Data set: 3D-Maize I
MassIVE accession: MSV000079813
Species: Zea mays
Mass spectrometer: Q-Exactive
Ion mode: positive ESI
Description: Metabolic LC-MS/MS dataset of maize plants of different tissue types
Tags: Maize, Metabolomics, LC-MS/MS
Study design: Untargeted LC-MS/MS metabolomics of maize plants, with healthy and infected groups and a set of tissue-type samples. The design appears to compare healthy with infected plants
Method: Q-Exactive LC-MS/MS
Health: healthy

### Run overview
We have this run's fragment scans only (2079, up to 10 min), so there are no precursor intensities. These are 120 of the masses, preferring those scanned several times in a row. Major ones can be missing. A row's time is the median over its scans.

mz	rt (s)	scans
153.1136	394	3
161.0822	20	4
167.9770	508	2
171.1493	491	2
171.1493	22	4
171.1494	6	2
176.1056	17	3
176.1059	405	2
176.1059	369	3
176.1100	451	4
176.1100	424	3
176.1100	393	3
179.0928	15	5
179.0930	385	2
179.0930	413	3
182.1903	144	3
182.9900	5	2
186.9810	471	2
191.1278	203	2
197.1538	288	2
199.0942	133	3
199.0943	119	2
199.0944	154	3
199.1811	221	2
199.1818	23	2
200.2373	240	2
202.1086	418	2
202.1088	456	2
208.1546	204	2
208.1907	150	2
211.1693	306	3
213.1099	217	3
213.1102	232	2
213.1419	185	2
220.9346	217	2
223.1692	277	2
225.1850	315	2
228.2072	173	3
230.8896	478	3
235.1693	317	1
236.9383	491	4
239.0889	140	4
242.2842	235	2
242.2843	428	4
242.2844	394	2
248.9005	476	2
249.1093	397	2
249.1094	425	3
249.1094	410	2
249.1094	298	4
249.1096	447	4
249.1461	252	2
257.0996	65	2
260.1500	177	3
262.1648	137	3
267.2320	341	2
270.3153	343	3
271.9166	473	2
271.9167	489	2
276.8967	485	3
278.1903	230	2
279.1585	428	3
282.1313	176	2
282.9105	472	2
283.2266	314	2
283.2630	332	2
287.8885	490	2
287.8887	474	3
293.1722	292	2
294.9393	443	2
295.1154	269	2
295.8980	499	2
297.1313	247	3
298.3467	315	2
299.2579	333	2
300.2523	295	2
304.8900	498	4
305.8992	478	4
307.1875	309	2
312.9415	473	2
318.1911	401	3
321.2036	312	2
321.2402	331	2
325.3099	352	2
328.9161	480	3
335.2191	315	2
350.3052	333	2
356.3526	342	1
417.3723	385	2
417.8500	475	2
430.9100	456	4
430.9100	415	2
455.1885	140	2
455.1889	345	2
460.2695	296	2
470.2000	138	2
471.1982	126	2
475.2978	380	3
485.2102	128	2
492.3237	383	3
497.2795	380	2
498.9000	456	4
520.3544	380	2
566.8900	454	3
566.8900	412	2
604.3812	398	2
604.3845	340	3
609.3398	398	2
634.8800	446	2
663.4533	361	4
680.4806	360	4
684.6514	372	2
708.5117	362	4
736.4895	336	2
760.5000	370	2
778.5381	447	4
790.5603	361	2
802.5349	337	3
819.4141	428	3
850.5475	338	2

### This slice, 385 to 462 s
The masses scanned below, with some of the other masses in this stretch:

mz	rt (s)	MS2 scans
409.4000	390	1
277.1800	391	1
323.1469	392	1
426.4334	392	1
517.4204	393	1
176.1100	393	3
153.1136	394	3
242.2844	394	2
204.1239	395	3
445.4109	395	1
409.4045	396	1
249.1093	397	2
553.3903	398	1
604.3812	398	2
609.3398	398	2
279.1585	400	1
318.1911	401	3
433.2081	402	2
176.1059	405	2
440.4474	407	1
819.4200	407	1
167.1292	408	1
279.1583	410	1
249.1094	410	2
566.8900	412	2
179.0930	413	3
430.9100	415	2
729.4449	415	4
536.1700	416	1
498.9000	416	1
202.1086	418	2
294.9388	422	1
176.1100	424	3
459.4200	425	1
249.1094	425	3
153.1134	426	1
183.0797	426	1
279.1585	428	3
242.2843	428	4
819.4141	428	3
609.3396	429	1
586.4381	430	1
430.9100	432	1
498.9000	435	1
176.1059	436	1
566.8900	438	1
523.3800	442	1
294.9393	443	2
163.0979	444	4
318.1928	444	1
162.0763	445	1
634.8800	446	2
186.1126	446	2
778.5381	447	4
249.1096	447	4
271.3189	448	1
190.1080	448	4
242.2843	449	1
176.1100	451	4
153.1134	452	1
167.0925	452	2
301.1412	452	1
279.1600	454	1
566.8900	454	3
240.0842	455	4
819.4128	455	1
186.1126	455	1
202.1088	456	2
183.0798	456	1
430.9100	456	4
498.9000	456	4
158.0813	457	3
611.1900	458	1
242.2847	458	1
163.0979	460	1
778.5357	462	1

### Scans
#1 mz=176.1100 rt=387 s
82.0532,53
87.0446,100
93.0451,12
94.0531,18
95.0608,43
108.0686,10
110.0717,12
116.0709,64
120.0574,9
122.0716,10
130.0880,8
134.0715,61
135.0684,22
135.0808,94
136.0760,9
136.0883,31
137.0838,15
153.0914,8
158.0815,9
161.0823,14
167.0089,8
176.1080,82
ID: Ion formula probably C11H14NO+.

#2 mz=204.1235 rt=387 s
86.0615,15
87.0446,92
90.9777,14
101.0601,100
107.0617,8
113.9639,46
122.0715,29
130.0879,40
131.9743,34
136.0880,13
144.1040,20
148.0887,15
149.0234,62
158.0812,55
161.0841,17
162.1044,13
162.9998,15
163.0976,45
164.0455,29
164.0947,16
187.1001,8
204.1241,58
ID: Ion formula probably C9H18NO4+.

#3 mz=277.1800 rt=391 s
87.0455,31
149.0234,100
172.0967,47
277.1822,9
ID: Ion formula C17H25O3+; adduct and structure open. (p = 0.92).
Peak formulas, by exact mass:
149.0234 C8H5O3+
277.1822 precursor
Chance of each structure for C17H24O3 [M+H]+:
cyclandelate, CC1CC(OC(=O)C(O)c2ccccc2)CC(C)(C)C1, p=0.38
not listed, p=0.62

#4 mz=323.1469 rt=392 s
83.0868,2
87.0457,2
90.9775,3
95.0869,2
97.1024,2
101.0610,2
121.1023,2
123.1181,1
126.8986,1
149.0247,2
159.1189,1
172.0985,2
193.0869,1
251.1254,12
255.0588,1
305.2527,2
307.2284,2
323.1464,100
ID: Ion formula probably C15H24NaO6+. This scan alone may not settle the call. (p = 0.77).
Peak formulas, by exact mass:
83.0868 C6H11+
97.1024 C7H13+
101.0610 C5H9O2+
121.1023 C9H13+
123.1181 C9H15+
149.0247 C8H5O3+
193.0869 C11H13O3+
251.1254 C12H20NaO4+ (C3H4O2 lost)
323.1464 precursor

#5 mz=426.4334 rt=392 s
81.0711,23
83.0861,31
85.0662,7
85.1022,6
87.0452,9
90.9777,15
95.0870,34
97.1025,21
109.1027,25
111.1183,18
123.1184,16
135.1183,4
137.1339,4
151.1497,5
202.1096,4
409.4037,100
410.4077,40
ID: Small ions: 87.0452 C4H7O2+, 85.1022 C6H13+, 83.0861 C6H11+.

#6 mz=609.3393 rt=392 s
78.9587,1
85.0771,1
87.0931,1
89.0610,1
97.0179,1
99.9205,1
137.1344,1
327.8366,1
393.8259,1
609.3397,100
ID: Ion formula probably C34H50NaO8+. This scan alone may not settle the call.

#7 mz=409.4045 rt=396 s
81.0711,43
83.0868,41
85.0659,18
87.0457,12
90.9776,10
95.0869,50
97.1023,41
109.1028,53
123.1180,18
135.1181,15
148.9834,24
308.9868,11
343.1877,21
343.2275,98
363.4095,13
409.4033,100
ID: Small ions: 135.1181 C10H15+, 123.1180 C9H15+, 97.1023 C7H13+, 85.0659 C5H9O+.

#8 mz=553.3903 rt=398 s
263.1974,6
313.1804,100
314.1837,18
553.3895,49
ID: Ion C30H58NaO5S+, likely [M+Na]+ of C30H58O5S; structure open. (p = 0.71).
Peak formulas, by exact mass:
313.1804 C15H30NaO3S+
553.3895 precursor
Chance of each structure for C30H58O5S [M+Na]+:
Didodecyl 3,3'-sulphinylbispropionate, CCCCCCCCCCCCOC(=O)CC[S+]([O-])CCC(=O)OCCCCCCCCCCCC, p=0.37
not listed, p=0.63

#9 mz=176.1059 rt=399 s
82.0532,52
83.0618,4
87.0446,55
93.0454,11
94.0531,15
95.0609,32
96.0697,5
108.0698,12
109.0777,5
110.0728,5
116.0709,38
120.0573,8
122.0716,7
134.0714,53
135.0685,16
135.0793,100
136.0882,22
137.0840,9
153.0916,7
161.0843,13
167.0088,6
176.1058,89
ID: Small ions: 134.0714 C7H8N3+, 122.0716 C6H8N3+.

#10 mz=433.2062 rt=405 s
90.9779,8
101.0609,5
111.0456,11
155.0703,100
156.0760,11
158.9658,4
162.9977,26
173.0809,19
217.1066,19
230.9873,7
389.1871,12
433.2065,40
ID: Ion formula probably C20H33O10+. Another ion of the same compound would help confirm this. (p = 0.62).
Peak formulas, by exact mass:
101.0609 C5H9O2+
155.0703 C8H11O3+
173.0809 C8H13O4+
433.2065 precursor

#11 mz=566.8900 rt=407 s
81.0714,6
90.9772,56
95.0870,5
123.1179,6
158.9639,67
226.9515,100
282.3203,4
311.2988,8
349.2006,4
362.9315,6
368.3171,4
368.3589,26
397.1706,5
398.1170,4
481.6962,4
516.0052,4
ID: Likely salt cluster ion. (p = 0.80)

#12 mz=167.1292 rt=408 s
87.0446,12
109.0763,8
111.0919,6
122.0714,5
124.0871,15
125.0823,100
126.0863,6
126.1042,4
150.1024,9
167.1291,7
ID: Ion formula C8H15N4+; adduct and structure open. (p = 1.00).
Peak formulas, by exact mass:
109.0763 C6H9N2+ (C2H6N2 lost)
111.0919 C6H11N2+ (C2H4N2 lost)
122.0714 C6H8N3+ (C2H7N lost)
124.0871 C6H10N3+ (C2H5N lost)
125.0823 C5H9N4+ (C3H6 lost)
150.1024 C8H12N3+ (NH3 lost)
167.1291 precursor

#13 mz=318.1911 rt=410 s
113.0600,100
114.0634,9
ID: Ion C15H28NO6+, likely [M+NH4]+ of C15H24O6; structure open. (p = 0.95).
Peak formulas, by exact mass:
113.0600 C6H9O2+
Chance of each structure for C15H24O6 [M+NH4]+:
2-[2-(2-prop-2-enoyloxypropoxy)propoxy]propyl prop-2-enoate, C=CC(=O)OCC(C)OCC(C)OCC(C)OC(=O)C=C, p=0.40
C=CC(=O)OCC(C)OCC(C)OC(C)COC(=O)C=C, p=0.13
C=CC(=O)OC(C)COCC(C)OCC(C)OC(=O)C=C, p=0.08
C=CC(=O)OCC(C)OC(C)COCC(C)OC(=O)C=C, p=0.03
3-[3-(3-prop-2-enoyloxypropoxy)propoxy]propyl prop-2-enoate, C=CC(=O)OCCCOCCCOCCCOC(=O)C=C, p=0.03
not listed, p=0.33

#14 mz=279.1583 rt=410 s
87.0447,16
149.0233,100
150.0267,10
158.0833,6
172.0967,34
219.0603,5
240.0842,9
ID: Ion C16H23O4+, likely [M+H]+ of C16H22O4; structure open. (p = 0.76). Likely class: Benzene and substituted derivatives.
Peak formulas, by exact mass:
87.0447 C4H7O2+
149.0233 C8H5O3+
Chance of each structure for C16H22O4 [M+H]+:
Dibutyl phthalate, CCCCOC(=O)c1ccccc1C(=O)OCCCC, p=0.26
Diisobutyl phthalate, CC(C)COC(=O)c1ccccc1C(=O)OCC(C)C, p=0.03
not listed, p=0.71

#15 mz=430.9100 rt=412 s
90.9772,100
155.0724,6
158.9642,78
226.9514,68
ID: Likely salt cluster ion. (p = 0.80)

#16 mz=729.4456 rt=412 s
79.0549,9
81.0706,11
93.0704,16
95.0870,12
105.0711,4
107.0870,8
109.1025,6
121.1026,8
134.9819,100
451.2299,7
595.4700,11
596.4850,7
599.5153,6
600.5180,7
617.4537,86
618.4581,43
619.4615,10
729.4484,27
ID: [M+Na]+ of C40H67O8P; a weak lead is CCC=CCC=CCC=CCCCCCCCC(=O)OCC(COP(=O)(O)OC)OC(=O)CCCCCCCC=CCC=CCC=CCC or something close to it. (p = 0.50). Likely class: Glycerophospholipids.
Peak formulas, by exact mass:
79.0549 C6H7+
81.0706 C6H9+
93.0704 C7H9+
105.0711 C8H9+
109.1025 C8H13+
121.1026 C9H13+
134.9819 CH5NaO4P+
595.4700 C37H64NaO4+
729.4484 precursor

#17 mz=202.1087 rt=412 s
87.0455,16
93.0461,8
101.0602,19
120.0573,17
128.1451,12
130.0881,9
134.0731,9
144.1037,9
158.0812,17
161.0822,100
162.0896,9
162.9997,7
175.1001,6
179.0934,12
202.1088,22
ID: Ion formula C10H12N5+; adduct and structure open. This scan alone may not settle the call. (p = 0.96).
Peak formulas, by exact mass:
161.0822 C8H9N4+ (C2H3N lost)
202.1088 precursor

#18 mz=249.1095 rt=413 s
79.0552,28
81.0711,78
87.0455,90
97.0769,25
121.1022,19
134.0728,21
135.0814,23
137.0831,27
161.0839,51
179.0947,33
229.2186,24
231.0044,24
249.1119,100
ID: Small ions: 135.0814 C9H11O+, 121.1022 C9H13+, 97.0769 C5H9N2+, 79.0552 C6H7+.

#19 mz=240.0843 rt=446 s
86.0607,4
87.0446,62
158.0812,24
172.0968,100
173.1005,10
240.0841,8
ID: Ion C9H15NNaO5+, likely [M+Na]+ of C9H15NO5; structure open. (p = 0.92). Likely class: Carboxylic acids and derivatives. Another ion of the same compound would help confirm this.
Peak formulas, by exact mass:
86.0607 C4H8NO+
87.0446 C4H7O2+
158.0812 C7H12NO3+ (C2H3NaO2 lost)
172.0968 C8H14NO3+ (CHNaO2 lost)
240.0841 precursor

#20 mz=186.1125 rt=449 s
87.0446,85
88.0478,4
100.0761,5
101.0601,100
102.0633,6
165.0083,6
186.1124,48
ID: Ion formula C9H16NO3+; adduct and structure open. (p = 0.99).
Peak formulas, by exact mass:
87.0446 C4H7O2+ (C5H9NO lost)
100.0761 C5H10NO+ (C4H6O2 lost)
101.0601 C5H9O2+ (C4H7NO lost)
186.1124 precursor

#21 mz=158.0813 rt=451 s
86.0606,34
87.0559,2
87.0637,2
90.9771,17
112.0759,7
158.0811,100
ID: Ion formula C7H12NO3+; adduct and structure open. (p = 1.00).
Peak formulas, by exact mass:
86.0606 C4H8NO+ (C3H4O2 lost)
112.0759 C6H10NO+ (CH2O2 lost)
158.0811 precursor

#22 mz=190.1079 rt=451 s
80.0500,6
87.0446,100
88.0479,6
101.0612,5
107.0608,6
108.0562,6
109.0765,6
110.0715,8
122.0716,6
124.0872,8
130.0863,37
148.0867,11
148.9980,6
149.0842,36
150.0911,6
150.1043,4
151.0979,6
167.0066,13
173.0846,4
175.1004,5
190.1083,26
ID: Ion formula C8H16NO4+; adduct and structure open. (p = 0.91).
Peak formulas, by exact mass:
80.0500 C5H6N+
87.0446 C4H7O2+
130.0863 C6H12NO2+ (C2H4O2 lost)
151.0979 C6H15O4+ (C2HN lost)
190.1083 precursor

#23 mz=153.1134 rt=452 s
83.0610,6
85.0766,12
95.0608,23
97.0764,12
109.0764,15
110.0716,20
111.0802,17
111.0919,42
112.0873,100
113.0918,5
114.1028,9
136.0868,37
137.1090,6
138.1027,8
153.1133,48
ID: Ion formula C7H13N4+; adduct and structure open. (p = 1.00).
Peak formulas, by exact mass:
83.0610 C4H7N2+ (C3H6N2 lost)
85.0766 C4H9N2+ (C3H4N2 lost)
95.0608 C5H7N2+ (C2H6N2 lost)
97.0764 C5H9N2+ (C2H4N2 lost)
109.0764 C6H9N2+ (CH4N2 lost)
110.0716 C5H8N3+ (C2H5N lost)
111.0919 C6H11N2+ (CH2N2 lost)
112.0873 C5H10N3+ (C2H3N lost)
114.1028 C5H12N3+ (C2HN lost)
136.0868 C7H10N3+ (NH3 lost)
153.1133 precursor

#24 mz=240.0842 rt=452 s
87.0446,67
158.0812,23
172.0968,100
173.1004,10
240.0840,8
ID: Ion C9H15NNaO5+, likely [M+Na]+ of C9H15NO5; structure open. (p = 0.92). Likely class: Carboxylic acids and derivatives. Another ion of the same compound would help confirm this.
Peak formulas, by exact mass:
87.0446 C4H7O2+
158.0812 C7H12NO3+ (C2H3NaO2 lost)
172.0968 C8H14NO3+ (CHNaO2 lost)
240.0840 precursor

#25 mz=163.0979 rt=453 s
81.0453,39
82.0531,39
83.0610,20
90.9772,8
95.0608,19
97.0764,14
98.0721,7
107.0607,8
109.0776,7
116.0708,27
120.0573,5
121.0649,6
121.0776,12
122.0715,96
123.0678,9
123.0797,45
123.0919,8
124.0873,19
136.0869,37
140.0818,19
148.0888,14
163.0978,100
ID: Ion formula C8H11N4+; adduct and structure open. (p = 1.00).
Peak formulas, by exact mass:
81.0453 C4H5N2+ (C4H6N2 lost)
83.0610 C4H7N2+ (C4H4N2 lost)
95.0608 C5H7N2+ (C3H4N2 lost)
97.0764 C5H9N2+ (C3H2N2 lost)
98.0721 C4H8N3+ (C4H3N lost)
107.0607 C6H7N2+ (C2H4N2 lost)
122.0715 C6H8N3+ (C2H3N lost)
123.0678 C5H7N4+ (C3H4 lost)
123.0797 C6H9N3+•
123.0919 C7H11N2+ (CN2 lost)
124.0873 C6H10N3+ (C2HN lost)
136.0869 C7H10N3+ (HCN lost)
163.0978 precursor

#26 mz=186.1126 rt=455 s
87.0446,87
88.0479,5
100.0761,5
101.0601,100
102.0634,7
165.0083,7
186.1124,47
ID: Ion formula C9H16NO3+; adduct and structure open. (p = 0.99).
Peak formulas, by exact mass:
87.0446 C4H7O2+ (C5H9NO lost)
100.0761 C5H10NO+ (C4H6O2 lost)
101.0601 C5H9O2+ (C4H7NO lost)
186.1124 precursor

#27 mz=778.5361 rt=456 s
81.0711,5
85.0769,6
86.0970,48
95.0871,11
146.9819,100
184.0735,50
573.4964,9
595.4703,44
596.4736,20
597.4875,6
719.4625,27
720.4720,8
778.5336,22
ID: Ion C42H78NNaO8P+, likely [M+Na]+ of C42H78NO8P; structure open. (p = 0.95). Likely class: Glycerophospholipids.
Peak formulas, by exact mass:
81.0711 C6H9+
86.0970 C5H12N+
146.9819 C2H5NaO4P+
719.4625 C39H69NaO8P+ (C3H9N lost)
778.5336 precursor

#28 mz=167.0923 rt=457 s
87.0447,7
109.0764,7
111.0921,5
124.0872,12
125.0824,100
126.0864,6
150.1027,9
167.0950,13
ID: Ion C7H11N4O+, likely [M+H]+ of C7H10N4O; structure open. (p = 0.94). Likely class: Organonitrogen compounds.
Peak formulas, by exact mass:
109.0764 C6H9N2+ (CH2N2O lost)
111.0921 C6H11N2+ (CN2O lost)
124.0872 C6H10N3+ (HNCO lost)
125.0824 C5H9N4+ (C2H2O lost)
167.0950 precursor
Chance of each structure for C7H10N4O [M+H]+:
CC(=O)Nc1nc(C)nc(C)n1 (in silico), p=0.06
CC(=O)Nc1nnc(C)c(C)n1 (in silico), p=0.05
N-[6-(methylamino)pyrimidin-4-yl]acetamide, CNc1cc(NC(C)=O)ncn1, p=0.04
not listed, p=0.85

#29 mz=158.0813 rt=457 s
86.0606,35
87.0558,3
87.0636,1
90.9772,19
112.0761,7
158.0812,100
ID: Ion formula C7H12NO3+; adduct and structure open. (p = 1.00).
Peak formulas, by exact mass:
86.0606 C4H8NO+ (C3H4O2 lost)
112.0761 C6H10NO+ (CH2O2 lost)
158.0812 precursor

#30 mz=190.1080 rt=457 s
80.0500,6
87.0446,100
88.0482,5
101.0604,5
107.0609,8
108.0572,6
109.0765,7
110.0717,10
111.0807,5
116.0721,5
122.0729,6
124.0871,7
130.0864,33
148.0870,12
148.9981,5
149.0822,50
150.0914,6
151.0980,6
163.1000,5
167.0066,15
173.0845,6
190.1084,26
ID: Ion formula C8H16NO4+; adduct and structure open. (p = 0.91).
Peak formulas, by exact mass:
80.0500 C5H6N+
87.0446 C4H7O2+
101.0604 C5H9O2+ (C3H7NO2 lost)
111.0807 C7H11O+ (CH5NO3 lost)
130.0864 C6H12NO2+ (C2H4O2 lost)
149.0822 C6H13O4+ (C2H3N lost)
151.0980 C6H15O4+ (C2HN lost)
190.1084 precursor

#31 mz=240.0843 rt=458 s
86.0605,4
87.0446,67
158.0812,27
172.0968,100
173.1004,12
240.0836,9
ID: Ion C9H15NNaO5+, likely [M+Na]+ of C9H15NO5; structure open. (p = 0.92). Likely class: Carboxylic acids and derivatives. Another ion of the same compound would help confirm this.
Peak formulas, by exact mass:
86.0605 C4H8NO+
87.0446 C4H7O2+
158.0812 C7H12NO3+ (C2H3NaO2 lost)
172.0968 C8H14NO3+ (CHNaO2 lost)
240.0836 precursor

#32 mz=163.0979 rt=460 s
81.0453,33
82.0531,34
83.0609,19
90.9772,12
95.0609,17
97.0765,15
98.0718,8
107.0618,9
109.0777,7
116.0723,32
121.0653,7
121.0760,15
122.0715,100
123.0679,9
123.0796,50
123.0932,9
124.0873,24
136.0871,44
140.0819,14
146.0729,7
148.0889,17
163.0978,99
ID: Ion formula C8H11N4+; adduct and structure open. (p = 1.00).
Peak formulas, by exact mass:
81.0453 C4H5N2+ (C4H6N2 lost)
83.0609 C4H7N2+ (C4H4N2 lost)
95.0609 C5H7N2+ (C3H4N2 lost)
97.0765 C5H9N2+ (C3H2N2 lost)
98.0718 C4H8N3+ (C4H3N lost)
121.0760 C7H9N2+ (CH2N2 lost)
122.0715 C6H8N3+ (C2H3N lost)
123.0679 C5H7N4+ (C3H4 lost)
123.0796 C6H9N3+•
124.0873 C6H10N3+ (C2HN lost)
136.0871 C7H10N3+ (HCN lost)
163.0978 precursor

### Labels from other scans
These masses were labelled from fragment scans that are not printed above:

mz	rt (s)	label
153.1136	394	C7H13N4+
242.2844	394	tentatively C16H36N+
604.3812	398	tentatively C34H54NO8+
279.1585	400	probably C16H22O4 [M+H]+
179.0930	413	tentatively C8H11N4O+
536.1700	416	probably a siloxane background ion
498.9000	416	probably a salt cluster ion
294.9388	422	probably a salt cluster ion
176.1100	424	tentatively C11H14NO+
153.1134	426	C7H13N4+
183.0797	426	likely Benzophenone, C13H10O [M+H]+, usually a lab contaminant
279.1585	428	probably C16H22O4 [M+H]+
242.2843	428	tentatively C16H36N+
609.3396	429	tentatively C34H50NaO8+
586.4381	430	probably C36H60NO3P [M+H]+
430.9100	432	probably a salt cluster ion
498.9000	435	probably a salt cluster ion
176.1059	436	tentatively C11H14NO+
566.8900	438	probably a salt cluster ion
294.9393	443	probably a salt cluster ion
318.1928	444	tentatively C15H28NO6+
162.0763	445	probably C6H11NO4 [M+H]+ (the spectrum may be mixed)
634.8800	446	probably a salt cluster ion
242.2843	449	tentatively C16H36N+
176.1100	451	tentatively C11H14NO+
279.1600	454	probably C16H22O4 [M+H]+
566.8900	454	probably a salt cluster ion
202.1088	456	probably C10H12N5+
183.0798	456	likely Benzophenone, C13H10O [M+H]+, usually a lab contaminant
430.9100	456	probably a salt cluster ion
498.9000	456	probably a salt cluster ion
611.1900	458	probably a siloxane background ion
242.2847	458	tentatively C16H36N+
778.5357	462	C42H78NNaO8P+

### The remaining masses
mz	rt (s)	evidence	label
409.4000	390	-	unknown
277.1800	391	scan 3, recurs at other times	C17H25O3+ (perhaps background, or a peak's tail)
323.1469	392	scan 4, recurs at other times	tentatively C15H24NaO6+ (perhaps background, or a peak's tail)
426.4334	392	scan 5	unknown
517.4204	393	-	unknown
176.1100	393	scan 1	tentatively C11H14NO+
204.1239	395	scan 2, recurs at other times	tentatively C9H18NO4+ (perhaps background, or a peak's tail)
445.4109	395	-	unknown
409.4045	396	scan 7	unknown
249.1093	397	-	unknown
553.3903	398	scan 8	probably C30H58O5S [M+Na]+
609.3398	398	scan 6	tentatively C34H50NaO8+
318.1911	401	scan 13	probably C15H24O6 [M+NH4]+
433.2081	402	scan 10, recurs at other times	tentatively C20H33O10+ (perhaps background, or a peak's tail)
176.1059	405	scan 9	unknown
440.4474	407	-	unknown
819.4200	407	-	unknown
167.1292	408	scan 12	C8H15N4+
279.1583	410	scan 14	probably C16H22O4 [M+H]+
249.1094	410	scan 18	unknown
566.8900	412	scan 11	probably a salt cluster ion
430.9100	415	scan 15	probably a salt cluster ion
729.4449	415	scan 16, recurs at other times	tentatively CCC=CCC=CCC=CCCCCCCCC(=O)OCC(COP(=O)(O)OC)OC(=O)CCCCCCCC=CCC=CCC=CCC or an isomer, C40H67O8P [M+Na]+ (perhaps background, or a peak's tail)
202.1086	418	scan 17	probably C10H12N5+
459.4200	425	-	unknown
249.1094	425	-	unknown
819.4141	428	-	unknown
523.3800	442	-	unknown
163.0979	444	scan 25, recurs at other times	C8H11N4+ (perhaps background, or a peak's tail)
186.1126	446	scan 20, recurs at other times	C9H16NO3+ (perhaps background, or a peak's tail)
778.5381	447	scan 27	probably C42H78NO8P [M+Na]+
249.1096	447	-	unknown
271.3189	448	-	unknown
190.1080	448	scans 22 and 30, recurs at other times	C8H16NO4+ (perhaps background, or a peak's tail)
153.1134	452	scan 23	C7H13N4+
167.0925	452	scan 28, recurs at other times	probably C7H10N4O [M+H]+ (perhaps background, or a peak's tail)
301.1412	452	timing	probably [M+Na]+ of the molecule that gives 279.1600 (C16H22O4)
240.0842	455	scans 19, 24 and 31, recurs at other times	probably C9H15NO5 [M+Na]+ (perhaps background, or a peak's tail)
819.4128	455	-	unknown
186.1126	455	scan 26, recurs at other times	C9H16NO3+ (perhaps background, or a peak's tail)
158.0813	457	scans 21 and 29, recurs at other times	C7H12NO3+ (perhaps background, or a peak's tail)
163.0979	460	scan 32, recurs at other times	C8H11N4+ (perhaps background, or a peak's tail)

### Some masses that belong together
- At 454 s, 2 masses probably come from one molecule, C16H22O4: 279.1600 [M+H]+ and 301.1412 [M+Na]+.